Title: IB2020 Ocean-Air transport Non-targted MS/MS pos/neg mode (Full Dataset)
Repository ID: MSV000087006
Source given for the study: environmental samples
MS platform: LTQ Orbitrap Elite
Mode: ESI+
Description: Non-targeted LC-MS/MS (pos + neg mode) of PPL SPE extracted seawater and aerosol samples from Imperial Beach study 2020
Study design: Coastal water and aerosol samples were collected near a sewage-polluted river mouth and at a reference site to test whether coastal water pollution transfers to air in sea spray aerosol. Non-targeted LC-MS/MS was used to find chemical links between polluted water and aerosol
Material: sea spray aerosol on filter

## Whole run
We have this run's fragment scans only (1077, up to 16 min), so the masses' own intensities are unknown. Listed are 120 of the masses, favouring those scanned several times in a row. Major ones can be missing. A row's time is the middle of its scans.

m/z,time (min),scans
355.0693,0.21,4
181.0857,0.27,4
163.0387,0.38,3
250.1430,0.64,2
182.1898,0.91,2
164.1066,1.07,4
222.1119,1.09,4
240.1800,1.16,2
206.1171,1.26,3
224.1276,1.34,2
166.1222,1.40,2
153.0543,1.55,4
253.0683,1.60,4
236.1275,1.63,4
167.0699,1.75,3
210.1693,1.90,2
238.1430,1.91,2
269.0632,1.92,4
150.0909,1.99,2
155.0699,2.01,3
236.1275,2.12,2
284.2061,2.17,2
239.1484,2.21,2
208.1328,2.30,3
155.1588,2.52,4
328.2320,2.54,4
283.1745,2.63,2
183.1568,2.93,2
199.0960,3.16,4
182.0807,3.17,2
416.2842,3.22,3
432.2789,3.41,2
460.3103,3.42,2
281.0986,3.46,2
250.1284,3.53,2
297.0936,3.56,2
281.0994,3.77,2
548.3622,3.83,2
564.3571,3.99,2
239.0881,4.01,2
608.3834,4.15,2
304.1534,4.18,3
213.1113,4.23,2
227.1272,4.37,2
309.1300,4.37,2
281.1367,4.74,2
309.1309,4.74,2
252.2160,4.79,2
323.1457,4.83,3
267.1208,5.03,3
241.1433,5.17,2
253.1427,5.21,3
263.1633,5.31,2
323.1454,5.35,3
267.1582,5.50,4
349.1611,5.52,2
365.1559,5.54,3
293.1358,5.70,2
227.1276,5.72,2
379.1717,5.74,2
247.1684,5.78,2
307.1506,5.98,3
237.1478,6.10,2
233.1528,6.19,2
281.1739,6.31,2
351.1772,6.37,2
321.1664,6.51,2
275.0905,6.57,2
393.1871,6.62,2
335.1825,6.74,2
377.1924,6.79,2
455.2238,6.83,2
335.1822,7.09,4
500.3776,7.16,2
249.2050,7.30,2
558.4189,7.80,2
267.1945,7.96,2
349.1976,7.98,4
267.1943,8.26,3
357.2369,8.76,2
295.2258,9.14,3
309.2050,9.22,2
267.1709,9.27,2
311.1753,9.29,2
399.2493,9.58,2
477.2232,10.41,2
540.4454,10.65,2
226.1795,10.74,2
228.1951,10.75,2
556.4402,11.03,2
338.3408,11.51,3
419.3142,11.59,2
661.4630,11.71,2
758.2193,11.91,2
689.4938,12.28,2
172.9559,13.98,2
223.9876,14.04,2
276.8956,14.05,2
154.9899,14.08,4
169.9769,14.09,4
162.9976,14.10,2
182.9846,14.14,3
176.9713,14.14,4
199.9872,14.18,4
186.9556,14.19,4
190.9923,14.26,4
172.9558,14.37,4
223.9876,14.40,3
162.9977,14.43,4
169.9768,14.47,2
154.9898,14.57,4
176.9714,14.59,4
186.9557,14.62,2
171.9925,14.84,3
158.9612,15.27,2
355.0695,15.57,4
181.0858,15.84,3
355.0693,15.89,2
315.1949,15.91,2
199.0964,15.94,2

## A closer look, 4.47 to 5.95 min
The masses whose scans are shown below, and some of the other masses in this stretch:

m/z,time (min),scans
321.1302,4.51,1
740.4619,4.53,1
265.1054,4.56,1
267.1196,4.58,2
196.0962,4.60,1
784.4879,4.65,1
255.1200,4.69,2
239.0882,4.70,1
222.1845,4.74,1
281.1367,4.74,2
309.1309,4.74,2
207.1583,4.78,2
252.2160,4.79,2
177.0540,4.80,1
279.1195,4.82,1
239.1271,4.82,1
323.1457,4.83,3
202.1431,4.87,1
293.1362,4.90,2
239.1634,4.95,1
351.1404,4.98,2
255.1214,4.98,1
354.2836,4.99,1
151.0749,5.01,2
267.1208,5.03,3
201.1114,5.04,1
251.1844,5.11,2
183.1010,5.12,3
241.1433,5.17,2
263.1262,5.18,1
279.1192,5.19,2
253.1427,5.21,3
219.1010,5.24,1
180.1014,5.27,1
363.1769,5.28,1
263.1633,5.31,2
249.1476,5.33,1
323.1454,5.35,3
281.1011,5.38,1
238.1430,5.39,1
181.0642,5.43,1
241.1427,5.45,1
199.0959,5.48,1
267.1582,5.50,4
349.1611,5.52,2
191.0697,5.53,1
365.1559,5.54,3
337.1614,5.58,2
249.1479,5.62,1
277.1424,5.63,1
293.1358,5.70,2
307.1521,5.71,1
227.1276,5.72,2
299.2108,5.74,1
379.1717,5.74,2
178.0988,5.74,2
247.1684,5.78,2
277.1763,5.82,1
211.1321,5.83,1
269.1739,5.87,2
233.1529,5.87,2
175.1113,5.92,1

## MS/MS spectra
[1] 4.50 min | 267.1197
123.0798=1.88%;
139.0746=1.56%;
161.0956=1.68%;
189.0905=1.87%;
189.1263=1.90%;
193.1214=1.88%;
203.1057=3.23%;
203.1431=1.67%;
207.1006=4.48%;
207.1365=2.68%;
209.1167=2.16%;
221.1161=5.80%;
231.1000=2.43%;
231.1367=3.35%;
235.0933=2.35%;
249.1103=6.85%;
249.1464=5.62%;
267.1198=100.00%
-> Tentative composition C12H20NaO5+. The call may need more than this one scan.

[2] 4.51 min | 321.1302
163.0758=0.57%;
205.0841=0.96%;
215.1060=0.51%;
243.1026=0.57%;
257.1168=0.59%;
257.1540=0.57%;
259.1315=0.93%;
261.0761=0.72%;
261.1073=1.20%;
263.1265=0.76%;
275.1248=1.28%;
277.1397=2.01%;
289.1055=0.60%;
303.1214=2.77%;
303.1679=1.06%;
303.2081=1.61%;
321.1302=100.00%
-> Tentative composition C15H22NaO6+. This scan alone may not settle the call.

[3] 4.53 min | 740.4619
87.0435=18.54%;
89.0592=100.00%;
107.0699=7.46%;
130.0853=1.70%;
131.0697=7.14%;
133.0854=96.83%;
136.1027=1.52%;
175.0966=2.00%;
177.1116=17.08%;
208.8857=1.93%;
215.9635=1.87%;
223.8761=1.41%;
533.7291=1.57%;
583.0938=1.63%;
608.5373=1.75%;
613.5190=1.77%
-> [M+NH4]+ of C32H66O17, probably HO-PEG16-OH, OCCOCCOCCOCCOCCOCCOCCOCCOCCOCCOCCOCCOCCOCCOCCOCCO. Class: Organooxygen compounds.
Possible structures for C32H66O17 [M+NH4]+ (probability):
HO-PEG16-OH, OCCOCCOCCOCCOCCOCCOCCOCCOCCOCCOCCOCCOCCOCCOCCOCCO: 0.83
not listed: 0.17
Peak assignments:
m/z 87.0435 C4H7O2+
m/z 89.0592 C4H9O2+ (piece *CCOCCO)
m/z 107.0699 C4H11O3+ (piece *OCCOCCO)
m/z 131.0697 C6H11O3+
m/z 133.0854 C6H13O3+ (piece *CCOCCOCCO)
m/z 177.1116 C8H17O4+ (piece *CCOCCOCCOCCO)

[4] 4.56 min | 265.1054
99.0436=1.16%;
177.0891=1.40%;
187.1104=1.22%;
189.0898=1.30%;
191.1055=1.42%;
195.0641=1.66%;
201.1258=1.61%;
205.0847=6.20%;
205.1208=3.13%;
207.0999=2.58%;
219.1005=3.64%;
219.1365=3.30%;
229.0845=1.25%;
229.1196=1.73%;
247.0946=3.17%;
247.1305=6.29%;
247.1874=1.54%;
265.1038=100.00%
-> Losses from the precursor: H2O to 247.0946, CH2O2 to 219.1005, C2H4O2 to 205.0847, C2H2O3 to 191.1055. By mass alone: 99.0436 C5H7O2+.

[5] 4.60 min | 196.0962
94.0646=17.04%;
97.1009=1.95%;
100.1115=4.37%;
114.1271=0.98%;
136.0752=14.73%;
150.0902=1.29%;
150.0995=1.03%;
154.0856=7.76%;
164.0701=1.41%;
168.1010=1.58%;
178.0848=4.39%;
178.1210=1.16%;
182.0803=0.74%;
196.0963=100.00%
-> Ion formula C10H14NO3+; adduct and structure open.
Possible structures for C10H13NO3 [M+H]+ (probability):
3-(4-acetyl-5-methyl-1H-pyrrol-3-yl)propanoic acid, CC(=O)c1c(CCC(=O)O)c[nH]c1C: 0.16
not listed: 0.84
Peak assignments:
m/z 94.0646 C6H8N+
m/z 97.1009 C7H13+
m/z 136.0752 C8H10NO+
m/z 150.0902 C9H12NO+
m/z 154.0856 C8H12NO2+
m/z 164.0701 C9H10NO2+
m/z 168.1010 C9H14NO2+
m/z 178.0848 C10H12NO2+
m/z 182.0803 C9H12NO3+
m/z 196.0963 C10H14NO3+ (precursor)

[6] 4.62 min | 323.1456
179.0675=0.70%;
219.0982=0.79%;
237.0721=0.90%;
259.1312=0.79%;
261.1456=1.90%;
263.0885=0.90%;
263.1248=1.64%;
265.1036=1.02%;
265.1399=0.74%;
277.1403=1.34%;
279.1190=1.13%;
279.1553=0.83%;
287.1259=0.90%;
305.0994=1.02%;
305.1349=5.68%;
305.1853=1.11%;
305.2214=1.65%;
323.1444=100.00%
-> Tentative composition C15H24NaO6+.
Peak assignments:
m/z 179.0675 C8H12NaO3+
m/z 219.0982 C11H16NaO3+
m/z 237.0721 C10H14NaO5+
m/z 261.1456 C14H22NaO3+
m/z 263.0885 C12H16NaO5+
m/z 263.1248 C13H20NaO4+
m/z 265.1036 C12H18NaO5+
m/z 265.1399 C13H22NaO4+
m/z 277.1403 C14H22NaO4+
m/z 279.1190 C13H20NaO5+
m/z 279.1553 C14H24NaO4+
m/z 305.1349 C15H22NaO5+
m/z 323.1444 C15H24NaO6+ (precursor)

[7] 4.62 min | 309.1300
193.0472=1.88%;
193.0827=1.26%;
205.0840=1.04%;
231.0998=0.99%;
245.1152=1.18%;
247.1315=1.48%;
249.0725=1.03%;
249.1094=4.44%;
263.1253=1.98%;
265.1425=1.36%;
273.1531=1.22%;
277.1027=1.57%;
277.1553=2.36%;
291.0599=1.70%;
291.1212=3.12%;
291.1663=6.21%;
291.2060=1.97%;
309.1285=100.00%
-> Tentative composition C14H22NaO6+.

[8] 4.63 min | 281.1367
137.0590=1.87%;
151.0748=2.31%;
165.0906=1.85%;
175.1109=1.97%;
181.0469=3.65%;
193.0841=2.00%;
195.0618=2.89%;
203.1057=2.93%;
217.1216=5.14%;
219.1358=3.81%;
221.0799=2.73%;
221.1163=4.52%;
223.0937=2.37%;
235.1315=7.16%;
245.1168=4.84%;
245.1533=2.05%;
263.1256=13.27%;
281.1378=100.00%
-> Likely formula C15H20O5 ([M+H]+, ion C15H21O5+).
Peak assignments:
m/z 137.0590 C8H9O2+
m/z 151.0748 C9H11O2+
m/z 165.0906 C10H13O2+
m/z 175.1109 C12H15O+
m/z 203.1057 C13H15O2+
m/z 217.1216 C14H17O2+
m/z 221.0799 C12H13O4+
m/z 221.1163 C13H17O3+
m/z 235.1315 C14H19O3+
m/z 245.1168 C15H17O3+
m/z 281.1378 C15H21O5+ (precursor)

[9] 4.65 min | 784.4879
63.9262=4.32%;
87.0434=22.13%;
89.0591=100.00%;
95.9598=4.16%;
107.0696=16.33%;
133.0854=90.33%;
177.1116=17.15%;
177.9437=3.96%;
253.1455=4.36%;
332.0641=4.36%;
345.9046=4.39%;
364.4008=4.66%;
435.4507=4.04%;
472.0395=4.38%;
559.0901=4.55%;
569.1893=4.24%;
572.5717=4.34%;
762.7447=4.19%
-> [M+NH4]+ of C34H70O18, probably HO-PEG17-OH, OCCOCCOCCOCCOCCOCCOCCOCCOCCOCCOCCOCCOCCOCCOCCOCCOCCO. Class: Organooxygen compounds.
Possible structures for C34H70O18 [M+NH4]+ (probability):
HO-PEG17-OH, OCCOCCOCCOCCOCCOCCOCCOCCOCCOCCOCCOCCOCCOCCOCCOCCOCCO: 0.85
not listed: 0.15
Peak assignments:
m/z 87.0434 C4H7O2+
m/z 89.0591 C4H9O2+ (piece *CCOCCO)
m/z 107.0696 C4H11O3+ (piece *OCCOCCO)
m/z 133.0854 C6H13O3+ (piece *CCOCCOCCO)
m/z 177.1116 C8H17O4+ (piece *CCOCCOCCOCCO)

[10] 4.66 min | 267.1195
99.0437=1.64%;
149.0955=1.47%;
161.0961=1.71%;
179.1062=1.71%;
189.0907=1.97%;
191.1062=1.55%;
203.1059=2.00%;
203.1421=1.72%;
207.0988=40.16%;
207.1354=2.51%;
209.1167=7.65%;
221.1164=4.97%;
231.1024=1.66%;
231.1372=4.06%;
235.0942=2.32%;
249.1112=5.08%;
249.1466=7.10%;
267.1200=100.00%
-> Tentative composition C12H20NaO5+. May be an in-source fragment.
Peak assignments:
m/z 99.0437 C5H7O2+
m/z 161.0961 C11H13O+
m/z 179.1062 C11H15O2+
m/z 189.0907 C12H13O2+
m/z 207.0988 C10H16NaO3+
m/z 209.1167 C12H17O3+
m/z 267.1200 C12H20NaO5+ (precursor)

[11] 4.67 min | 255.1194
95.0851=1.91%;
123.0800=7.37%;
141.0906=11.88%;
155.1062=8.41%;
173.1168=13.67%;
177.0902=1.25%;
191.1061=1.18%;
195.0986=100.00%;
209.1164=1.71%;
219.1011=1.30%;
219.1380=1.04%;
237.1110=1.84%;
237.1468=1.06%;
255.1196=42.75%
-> Tentative composition C11H20NaO5+.
Peak assignments:
m/z 123.0800 C8H11O+
m/z 141.0906 C8H13O2+
m/z 155.1062 C9H15O2+
m/z 173.1168 C9H17O3+
m/z 195.0986 C9H16NaO3+
m/z 255.1196 C11H20NaO5+ (precursor)

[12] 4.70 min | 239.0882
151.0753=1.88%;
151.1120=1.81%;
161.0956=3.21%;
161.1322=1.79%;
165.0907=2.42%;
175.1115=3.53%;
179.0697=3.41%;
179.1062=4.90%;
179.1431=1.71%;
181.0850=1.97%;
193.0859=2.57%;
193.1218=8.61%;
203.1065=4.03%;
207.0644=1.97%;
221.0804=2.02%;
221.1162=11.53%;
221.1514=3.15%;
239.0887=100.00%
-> Tentative composition C10H16NaO5+. The call may need more than this one scan.

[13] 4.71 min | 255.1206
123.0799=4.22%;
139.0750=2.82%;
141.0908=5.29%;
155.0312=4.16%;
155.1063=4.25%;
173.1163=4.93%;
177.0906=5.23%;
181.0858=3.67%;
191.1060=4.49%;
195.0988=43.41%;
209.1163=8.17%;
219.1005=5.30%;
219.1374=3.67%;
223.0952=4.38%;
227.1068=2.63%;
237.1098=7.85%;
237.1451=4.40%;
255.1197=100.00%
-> Losses from the precursor: H2O to 237.1098, 2 H2O to 219.1005, CH2O2 to 209.1163, C2H4O2 to 195.0988. By mass alone: 173.1163 C9H17O3+, 155.1063 C9H15O2+, 141.0908 C8H13O2+, 139.0750 C8H11O2+, 123.0799 C8H11O+.

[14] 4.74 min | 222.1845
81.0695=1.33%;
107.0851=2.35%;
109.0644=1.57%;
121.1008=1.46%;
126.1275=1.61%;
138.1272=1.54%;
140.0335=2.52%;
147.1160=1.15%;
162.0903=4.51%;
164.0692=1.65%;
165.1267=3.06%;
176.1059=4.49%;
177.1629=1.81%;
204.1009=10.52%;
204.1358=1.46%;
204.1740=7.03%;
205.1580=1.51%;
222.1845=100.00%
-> Tentative composition C14H24NO+.

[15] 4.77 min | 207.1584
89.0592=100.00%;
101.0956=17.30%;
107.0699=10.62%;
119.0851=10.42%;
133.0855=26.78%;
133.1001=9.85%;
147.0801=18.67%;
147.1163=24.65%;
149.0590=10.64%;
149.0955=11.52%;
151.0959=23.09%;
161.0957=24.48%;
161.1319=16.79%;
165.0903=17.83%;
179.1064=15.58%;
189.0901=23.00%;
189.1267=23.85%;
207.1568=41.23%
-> [M+H]+ of C10H22O4; a weak lead is Triethylene glycol monobutyl ether, CCCCOCCOCCOCCO or something close to it. Class: Organooxygen compounds.
Peak assignments:
m/z 89.0592 C4H9O2+
m/z 101.0956 C6H13O+
m/z 107.0699 C4H11O3+
m/z 119.0851 C9H11+
m/z 133.0855 C6H13O3+
m/z 151.0959 C6H15O4+
m/z 207.1568 C10H23O4+ (precursor)

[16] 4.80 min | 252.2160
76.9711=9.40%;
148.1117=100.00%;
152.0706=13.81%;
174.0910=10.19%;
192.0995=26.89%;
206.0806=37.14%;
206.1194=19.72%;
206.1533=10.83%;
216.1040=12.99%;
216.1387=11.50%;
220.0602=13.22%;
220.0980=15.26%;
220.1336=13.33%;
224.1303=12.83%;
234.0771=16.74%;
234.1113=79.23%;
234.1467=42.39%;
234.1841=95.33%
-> Ion formula C12H30NO4+; adduct and structure open. This scan alone may not settle the call.

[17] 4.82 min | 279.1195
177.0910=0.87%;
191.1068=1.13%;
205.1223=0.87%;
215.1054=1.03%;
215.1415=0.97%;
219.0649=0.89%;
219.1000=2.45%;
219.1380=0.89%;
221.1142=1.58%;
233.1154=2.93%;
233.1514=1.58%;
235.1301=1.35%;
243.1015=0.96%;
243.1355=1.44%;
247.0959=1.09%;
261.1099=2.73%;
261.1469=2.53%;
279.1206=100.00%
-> Ion formula C13H20NaO5+; adduct and structure open. This ion alone may not settle the call.

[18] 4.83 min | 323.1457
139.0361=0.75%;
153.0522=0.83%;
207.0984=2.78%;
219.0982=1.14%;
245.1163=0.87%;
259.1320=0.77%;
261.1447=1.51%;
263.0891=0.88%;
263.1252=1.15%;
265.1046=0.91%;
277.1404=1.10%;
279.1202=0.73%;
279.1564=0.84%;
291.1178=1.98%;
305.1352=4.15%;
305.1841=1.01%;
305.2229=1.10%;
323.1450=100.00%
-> Likely formula C15H24O6 ([M+Na]+, ion C15H24NaO6+). This scan alone may not settle the call.
Peak assignments:
m/z 139.0361 C5H8NaO3+
m/z 153.0522 C6H10NaO3+
m/z 207.0984 C10H16NaO3+
m/z 219.0982 C11H16NaO3+
m/z 245.1163 C15H17O3+
m/z 261.1447 C14H22NaO3+
m/z 263.1252 C13H20NaO4+
m/z 265.1046 C12H18NaO5+
m/z 277.1404 C14H22NaO4+
m/z 279.1564 C14H24NaO4+
m/z 305.1352 C15H22NaO5+
m/z 323.1450 C15H24NaO6+ (precursor)

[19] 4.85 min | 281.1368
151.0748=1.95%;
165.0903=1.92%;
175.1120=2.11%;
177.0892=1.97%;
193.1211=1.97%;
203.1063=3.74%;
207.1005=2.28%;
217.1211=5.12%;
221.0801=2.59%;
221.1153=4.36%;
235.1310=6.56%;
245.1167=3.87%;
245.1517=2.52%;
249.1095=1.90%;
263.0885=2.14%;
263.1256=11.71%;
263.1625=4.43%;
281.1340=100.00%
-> Losses from the precursor: H2O to 263.1256, CH2O2 to 235.1310, C2H4O2 to 221.1153, CH2O2 + H2O to 217.1211. By mass alone: 165.0903 C10H13O2+, 151.0748 C9H11O2+.

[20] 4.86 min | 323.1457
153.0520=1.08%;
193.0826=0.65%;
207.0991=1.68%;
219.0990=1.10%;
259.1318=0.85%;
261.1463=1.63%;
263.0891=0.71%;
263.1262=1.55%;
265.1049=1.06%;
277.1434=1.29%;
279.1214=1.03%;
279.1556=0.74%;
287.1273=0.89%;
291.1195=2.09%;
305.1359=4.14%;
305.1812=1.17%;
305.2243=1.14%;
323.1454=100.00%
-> Ion formula C15H24NaO6+; adduct and structure open. This scan alone may not settle the call.

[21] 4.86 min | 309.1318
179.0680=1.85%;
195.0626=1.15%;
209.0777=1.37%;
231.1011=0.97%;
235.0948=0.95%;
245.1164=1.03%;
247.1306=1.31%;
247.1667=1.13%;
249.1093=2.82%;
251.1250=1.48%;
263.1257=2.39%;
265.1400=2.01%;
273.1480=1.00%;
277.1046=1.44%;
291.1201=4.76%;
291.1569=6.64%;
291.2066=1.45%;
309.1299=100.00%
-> Losses from the precursor: H2O to 291.1201, CH4O to 277.1046, CH2O2 to 263.1257, CH2O2 + H2O to 245.1164.

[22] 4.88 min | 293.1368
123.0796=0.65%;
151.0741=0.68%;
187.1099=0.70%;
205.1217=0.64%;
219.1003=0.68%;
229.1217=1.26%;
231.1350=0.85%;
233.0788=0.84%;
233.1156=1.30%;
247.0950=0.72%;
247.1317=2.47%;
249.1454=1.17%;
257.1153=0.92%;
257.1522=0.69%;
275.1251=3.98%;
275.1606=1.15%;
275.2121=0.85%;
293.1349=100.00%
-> Losses from the precursor: H2O to 275.1251, CH2O2 to 247.1317, C2H4O2 to 233.1156, CH2O2 + H2O to 229.1217. By mass alone: 123.0796 C8H11O+.

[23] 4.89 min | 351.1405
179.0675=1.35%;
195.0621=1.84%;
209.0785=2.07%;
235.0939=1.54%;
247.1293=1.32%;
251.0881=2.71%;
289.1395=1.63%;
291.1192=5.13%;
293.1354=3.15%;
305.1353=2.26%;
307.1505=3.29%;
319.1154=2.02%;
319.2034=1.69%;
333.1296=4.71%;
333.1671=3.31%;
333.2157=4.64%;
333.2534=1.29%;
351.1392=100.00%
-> Likely formula C16H24O7 ([M+Na]+, ion C16H24NaO7+).
Peak assignments:
m/z 179.0675 C8H12NaO3+
m/z 195.0621 C8H12NaO4+
m/z 209.0785 C9H14NaO4+
m/z 235.0939 C11H16NaO4+
m/z 247.1293 C13H20NaO3+
m/z 251.0881 C11H16NaO5+
m/z 289.1395 C15H22NaO4+
m/z 291.1192 C14H20NaO5+
m/z 293.1354 C14H22NaO5+
m/z 305.1353 C15H22NaO5+
m/z 307.1505 C15H24NaO5+
m/z 333.1296 C16H22NaO6+
m/z 351.1392 C16H24NaO7+ (precursor)

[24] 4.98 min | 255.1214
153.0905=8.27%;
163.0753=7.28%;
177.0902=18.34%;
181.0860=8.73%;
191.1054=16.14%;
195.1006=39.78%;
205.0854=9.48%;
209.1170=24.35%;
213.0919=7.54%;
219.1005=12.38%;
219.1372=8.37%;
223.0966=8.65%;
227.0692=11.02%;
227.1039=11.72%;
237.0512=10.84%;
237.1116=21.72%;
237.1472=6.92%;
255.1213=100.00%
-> Losses from the precursor: H2O to 237.1116, CH2O2 to 209.1170, C2H4O2 to 195.1006, CH2O2 + H2O to 191.1054. Tentative formulas, best first: C13H19O5+ 0.93. The first would be C13H18O5 as [M+H]+. Under C13H19O5+: peaks explained: 237.1116 C13H17O4+, 223.0966 C12H15O4+, 219.1005 C13H15O3+, 209.1170 C12H17O3+, 205.0854 C12H13O3+, 195.1006 C11H15O3+, 191.1054 C12H15O2+, 181.0860 C10H13O3+, 177.0902 C11H13O2+, 163.0753 C10H11O2+, 153.0905 C9H13O2+.

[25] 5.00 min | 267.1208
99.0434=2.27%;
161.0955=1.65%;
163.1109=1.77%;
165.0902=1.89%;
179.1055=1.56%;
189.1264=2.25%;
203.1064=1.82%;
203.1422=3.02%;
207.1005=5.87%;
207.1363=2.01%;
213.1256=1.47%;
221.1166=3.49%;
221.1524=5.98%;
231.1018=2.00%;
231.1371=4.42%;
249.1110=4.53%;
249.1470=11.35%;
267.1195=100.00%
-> Losses from the precursor: H2O to 249.1110, C2H4O2 to 207.1005. By mass alone: 163.1109 C11H15O+, 99.0434 C5H7O2+.

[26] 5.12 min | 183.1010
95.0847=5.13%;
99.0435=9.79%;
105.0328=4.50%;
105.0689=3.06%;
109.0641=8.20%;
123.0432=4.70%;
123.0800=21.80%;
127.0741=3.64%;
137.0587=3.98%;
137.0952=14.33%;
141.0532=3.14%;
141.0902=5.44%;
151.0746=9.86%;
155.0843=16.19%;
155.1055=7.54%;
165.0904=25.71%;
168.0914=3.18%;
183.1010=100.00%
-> Likely formula C10H14O3 ([M+H]+, ion C10H15O3+).
Peak assignments:
m/z 95.0847 C7H11+
m/z 99.0435 C5H7O2+
m/z 105.0328 C7H5O+
m/z 105.0689 C8H9+
m/z 109.0641 C7H9O+
m/z 123.0432 C7H7O2+
m/z 123.0800 C8H11O+
m/z 127.0741 C7H11O2+
m/z 137.0587 C8H9O2+
m/z 137.0952 C9H13O+
m/z 141.0532 C7H9O3+
m/z 141.0902 C8H13O2+
m/z 151.0746 C9H11O2+
m/z 155.1055 C9H15O2+
m/z 165.0904 C10H13O2+
m/z 183.1010 C10H15O3+ (precursor)

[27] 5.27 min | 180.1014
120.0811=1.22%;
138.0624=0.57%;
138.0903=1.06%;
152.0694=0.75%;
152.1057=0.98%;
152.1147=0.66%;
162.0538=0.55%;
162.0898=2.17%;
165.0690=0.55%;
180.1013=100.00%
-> Likely formula C10H13NO2 ([M+H]+, ion C10H14NO2+).
Possible structures for C10H13NO2 [M+H]+ (probability):
4a-methyl-3,4,5,6-tetrahydro-1H-quinoline-2,7-dione, CC12CCC(=O)C=C1NC(=O)CC2: 0.14
5-acetyl-1-prop-2-enyl-2,3-dihydropyridin-4-one, C=CCN1C=C(C(C)=O)C(=O)CC1: 0.04
not listed: 0.82
Peak assignments:
m/z 120.0811 C8H10N+
m/z 138.0903 C8H12NO+
m/z 152.0694 C8H10NO2+
m/z 152.1057 C9H14NO+
m/z 162.0898 C10H12NO+
m/z 180.1013 C10H14NO2+ (precursor)

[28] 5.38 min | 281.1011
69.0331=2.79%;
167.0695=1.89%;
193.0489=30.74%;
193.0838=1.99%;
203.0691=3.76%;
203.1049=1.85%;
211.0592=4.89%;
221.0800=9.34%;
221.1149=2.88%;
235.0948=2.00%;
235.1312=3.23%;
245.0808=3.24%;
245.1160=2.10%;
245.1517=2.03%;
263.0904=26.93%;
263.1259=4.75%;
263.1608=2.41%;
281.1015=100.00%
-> Likely formula C14H16O6 ([M+H]+, ion C14H17O6+).
Peak assignments:
m/z 69.0331 C4H5O+
m/z 167.0695 C9H11O3+
m/z 193.0489 C10H9O4+
m/z 203.0691 C12H11O3+
m/z 203.1049 C13H15O2+
m/z 211.0592 C10H11O5+
m/z 221.0800 C12H13O4+
m/z 235.0948 C13H15O4+
m/z 245.0808 C14H13O4+
m/z 263.0904 C14H15O5+
m/z 281.1015 C14H17O6+ (precursor)

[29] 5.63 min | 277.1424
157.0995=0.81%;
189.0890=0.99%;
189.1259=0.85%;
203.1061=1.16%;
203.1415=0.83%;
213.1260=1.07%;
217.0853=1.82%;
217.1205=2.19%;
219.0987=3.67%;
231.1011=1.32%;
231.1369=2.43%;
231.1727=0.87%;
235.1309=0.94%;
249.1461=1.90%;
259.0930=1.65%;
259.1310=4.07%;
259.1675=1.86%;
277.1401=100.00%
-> Losses from the precursor: H2O to 259.1310, CH2O2 to 231.1369, C2H6O to 231.1011, C2H4O2 to 217.1205.

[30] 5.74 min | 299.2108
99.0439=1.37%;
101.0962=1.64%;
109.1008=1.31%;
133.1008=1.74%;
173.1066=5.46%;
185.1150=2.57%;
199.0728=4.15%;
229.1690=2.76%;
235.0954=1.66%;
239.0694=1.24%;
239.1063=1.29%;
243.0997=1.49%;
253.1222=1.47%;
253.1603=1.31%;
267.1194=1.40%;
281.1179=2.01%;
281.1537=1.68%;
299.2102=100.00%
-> By mass alone: 173.1066 C11H13N2+, 133.1008 C10H13+, 109.1008 C8H13+, 99.0439 C5H7O2+.

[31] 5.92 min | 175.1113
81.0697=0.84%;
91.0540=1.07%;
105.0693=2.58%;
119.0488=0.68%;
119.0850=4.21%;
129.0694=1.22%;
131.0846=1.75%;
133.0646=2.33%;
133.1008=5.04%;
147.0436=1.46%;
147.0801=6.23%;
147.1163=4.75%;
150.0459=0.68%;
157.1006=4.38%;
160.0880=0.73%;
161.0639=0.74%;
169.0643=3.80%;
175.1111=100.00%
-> Ion formula C12H15O+; adduct and structure open.
Peak assignments:
m/z 81.0697 C6H9+
m/z 91.0540 C7H7+
m/z 105.0693 C8H9+
m/z 119.0488 C8H7O+
m/z 119.0850 C9H11+
m/z 129.0694 C10H9+
m/z 131.0846 C10H11+
m/z 133.0646 C9H9O+
m/z 133.1008 C10H13+
m/z 147.0801 C10H11O+
m/z 147.1163 C11H15+
m/z 157.1006 C12H13+
m/z 160.0880 C11H12O+•
m/z 175.1111 C12H15O+ (precursor)

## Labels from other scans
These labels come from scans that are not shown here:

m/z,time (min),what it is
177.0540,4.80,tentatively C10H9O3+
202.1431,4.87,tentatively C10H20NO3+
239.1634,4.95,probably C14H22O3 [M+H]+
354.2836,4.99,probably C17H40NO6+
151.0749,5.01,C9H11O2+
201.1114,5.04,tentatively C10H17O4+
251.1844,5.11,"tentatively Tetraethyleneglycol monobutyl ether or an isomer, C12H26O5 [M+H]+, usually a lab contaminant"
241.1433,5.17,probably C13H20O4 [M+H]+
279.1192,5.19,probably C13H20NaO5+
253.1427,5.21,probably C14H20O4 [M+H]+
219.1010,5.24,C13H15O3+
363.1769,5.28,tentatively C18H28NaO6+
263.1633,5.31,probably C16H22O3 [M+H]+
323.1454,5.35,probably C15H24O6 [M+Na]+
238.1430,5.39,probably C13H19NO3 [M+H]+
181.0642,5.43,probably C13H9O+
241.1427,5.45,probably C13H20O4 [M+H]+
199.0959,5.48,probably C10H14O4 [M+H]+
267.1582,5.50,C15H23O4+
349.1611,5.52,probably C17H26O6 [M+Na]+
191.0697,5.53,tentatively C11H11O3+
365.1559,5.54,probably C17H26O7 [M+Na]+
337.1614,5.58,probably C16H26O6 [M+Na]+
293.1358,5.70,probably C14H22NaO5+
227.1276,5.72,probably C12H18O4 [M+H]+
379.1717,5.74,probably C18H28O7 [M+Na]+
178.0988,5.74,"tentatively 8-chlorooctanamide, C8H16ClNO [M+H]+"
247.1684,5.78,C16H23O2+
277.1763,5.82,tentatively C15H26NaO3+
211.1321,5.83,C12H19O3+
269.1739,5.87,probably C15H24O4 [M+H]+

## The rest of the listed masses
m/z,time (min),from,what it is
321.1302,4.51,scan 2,tentatively C15H22NaO6+
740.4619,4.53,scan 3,"likely HO-PEG16-OH, C32H66O17 [M+NH4]+, usually a lab contaminant"
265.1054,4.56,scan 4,unknown
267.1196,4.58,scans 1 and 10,tentatively C12H20NaO5+
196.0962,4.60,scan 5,C10H14NO3+
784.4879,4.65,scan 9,"likely HO-PEG17-OH, C34H70O18 [M+NH4]+, usually a lab contaminant"
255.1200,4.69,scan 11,tentatively C11H20NaO5+
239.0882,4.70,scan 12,tentatively C10H16NaO5+
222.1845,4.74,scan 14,tentatively C14H24NO+
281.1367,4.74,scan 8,probably C15H20O5 [M+H]+
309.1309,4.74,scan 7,tentatively C14H22NaO6+
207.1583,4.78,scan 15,"tentatively Triethylene glycol monobutyl ether or an isomer, C10H22O4 [M+H]+, usually a lab contaminant"
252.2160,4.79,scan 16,probably C12H30NO4+
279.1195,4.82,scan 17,probably C13H20NaO5+
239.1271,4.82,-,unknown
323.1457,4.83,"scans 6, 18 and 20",probably C15H24O6 [M+Na]+
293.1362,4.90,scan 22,unknown
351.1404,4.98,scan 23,probably C16H24O7 [M+Na]+
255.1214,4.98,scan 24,unknown
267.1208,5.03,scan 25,unknown
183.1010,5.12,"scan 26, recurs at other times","probably C10H14O3 [M+H]+ (perhaps background, or a peak's tail)"
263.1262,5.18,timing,probably [M+Na]+ of the molecule that gives 241.1433 (C13H20O4)
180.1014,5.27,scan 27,probably C10H13NO2 [M+H]+
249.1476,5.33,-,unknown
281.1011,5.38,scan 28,probably C14H16O6 [M+H]+
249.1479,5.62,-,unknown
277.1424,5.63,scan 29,unknown
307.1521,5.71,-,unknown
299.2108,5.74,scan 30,unknown
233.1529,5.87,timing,probably [M+H-2H2O]+ of the molecule that gives 269.1739 (C15H24O4)
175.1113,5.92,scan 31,C12H15O+

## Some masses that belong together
- At 5.17 min, 2 masses probably come from one molecule, C13H20O4: 241.1433 [M+H]+ and 263.1262 [M+Na]+.
- At 5.87 min, 2 masses probably come from one molecule, C15H24O4: 269.1739 [M+H]+ and 233.1529 [M+H-2H2O]+.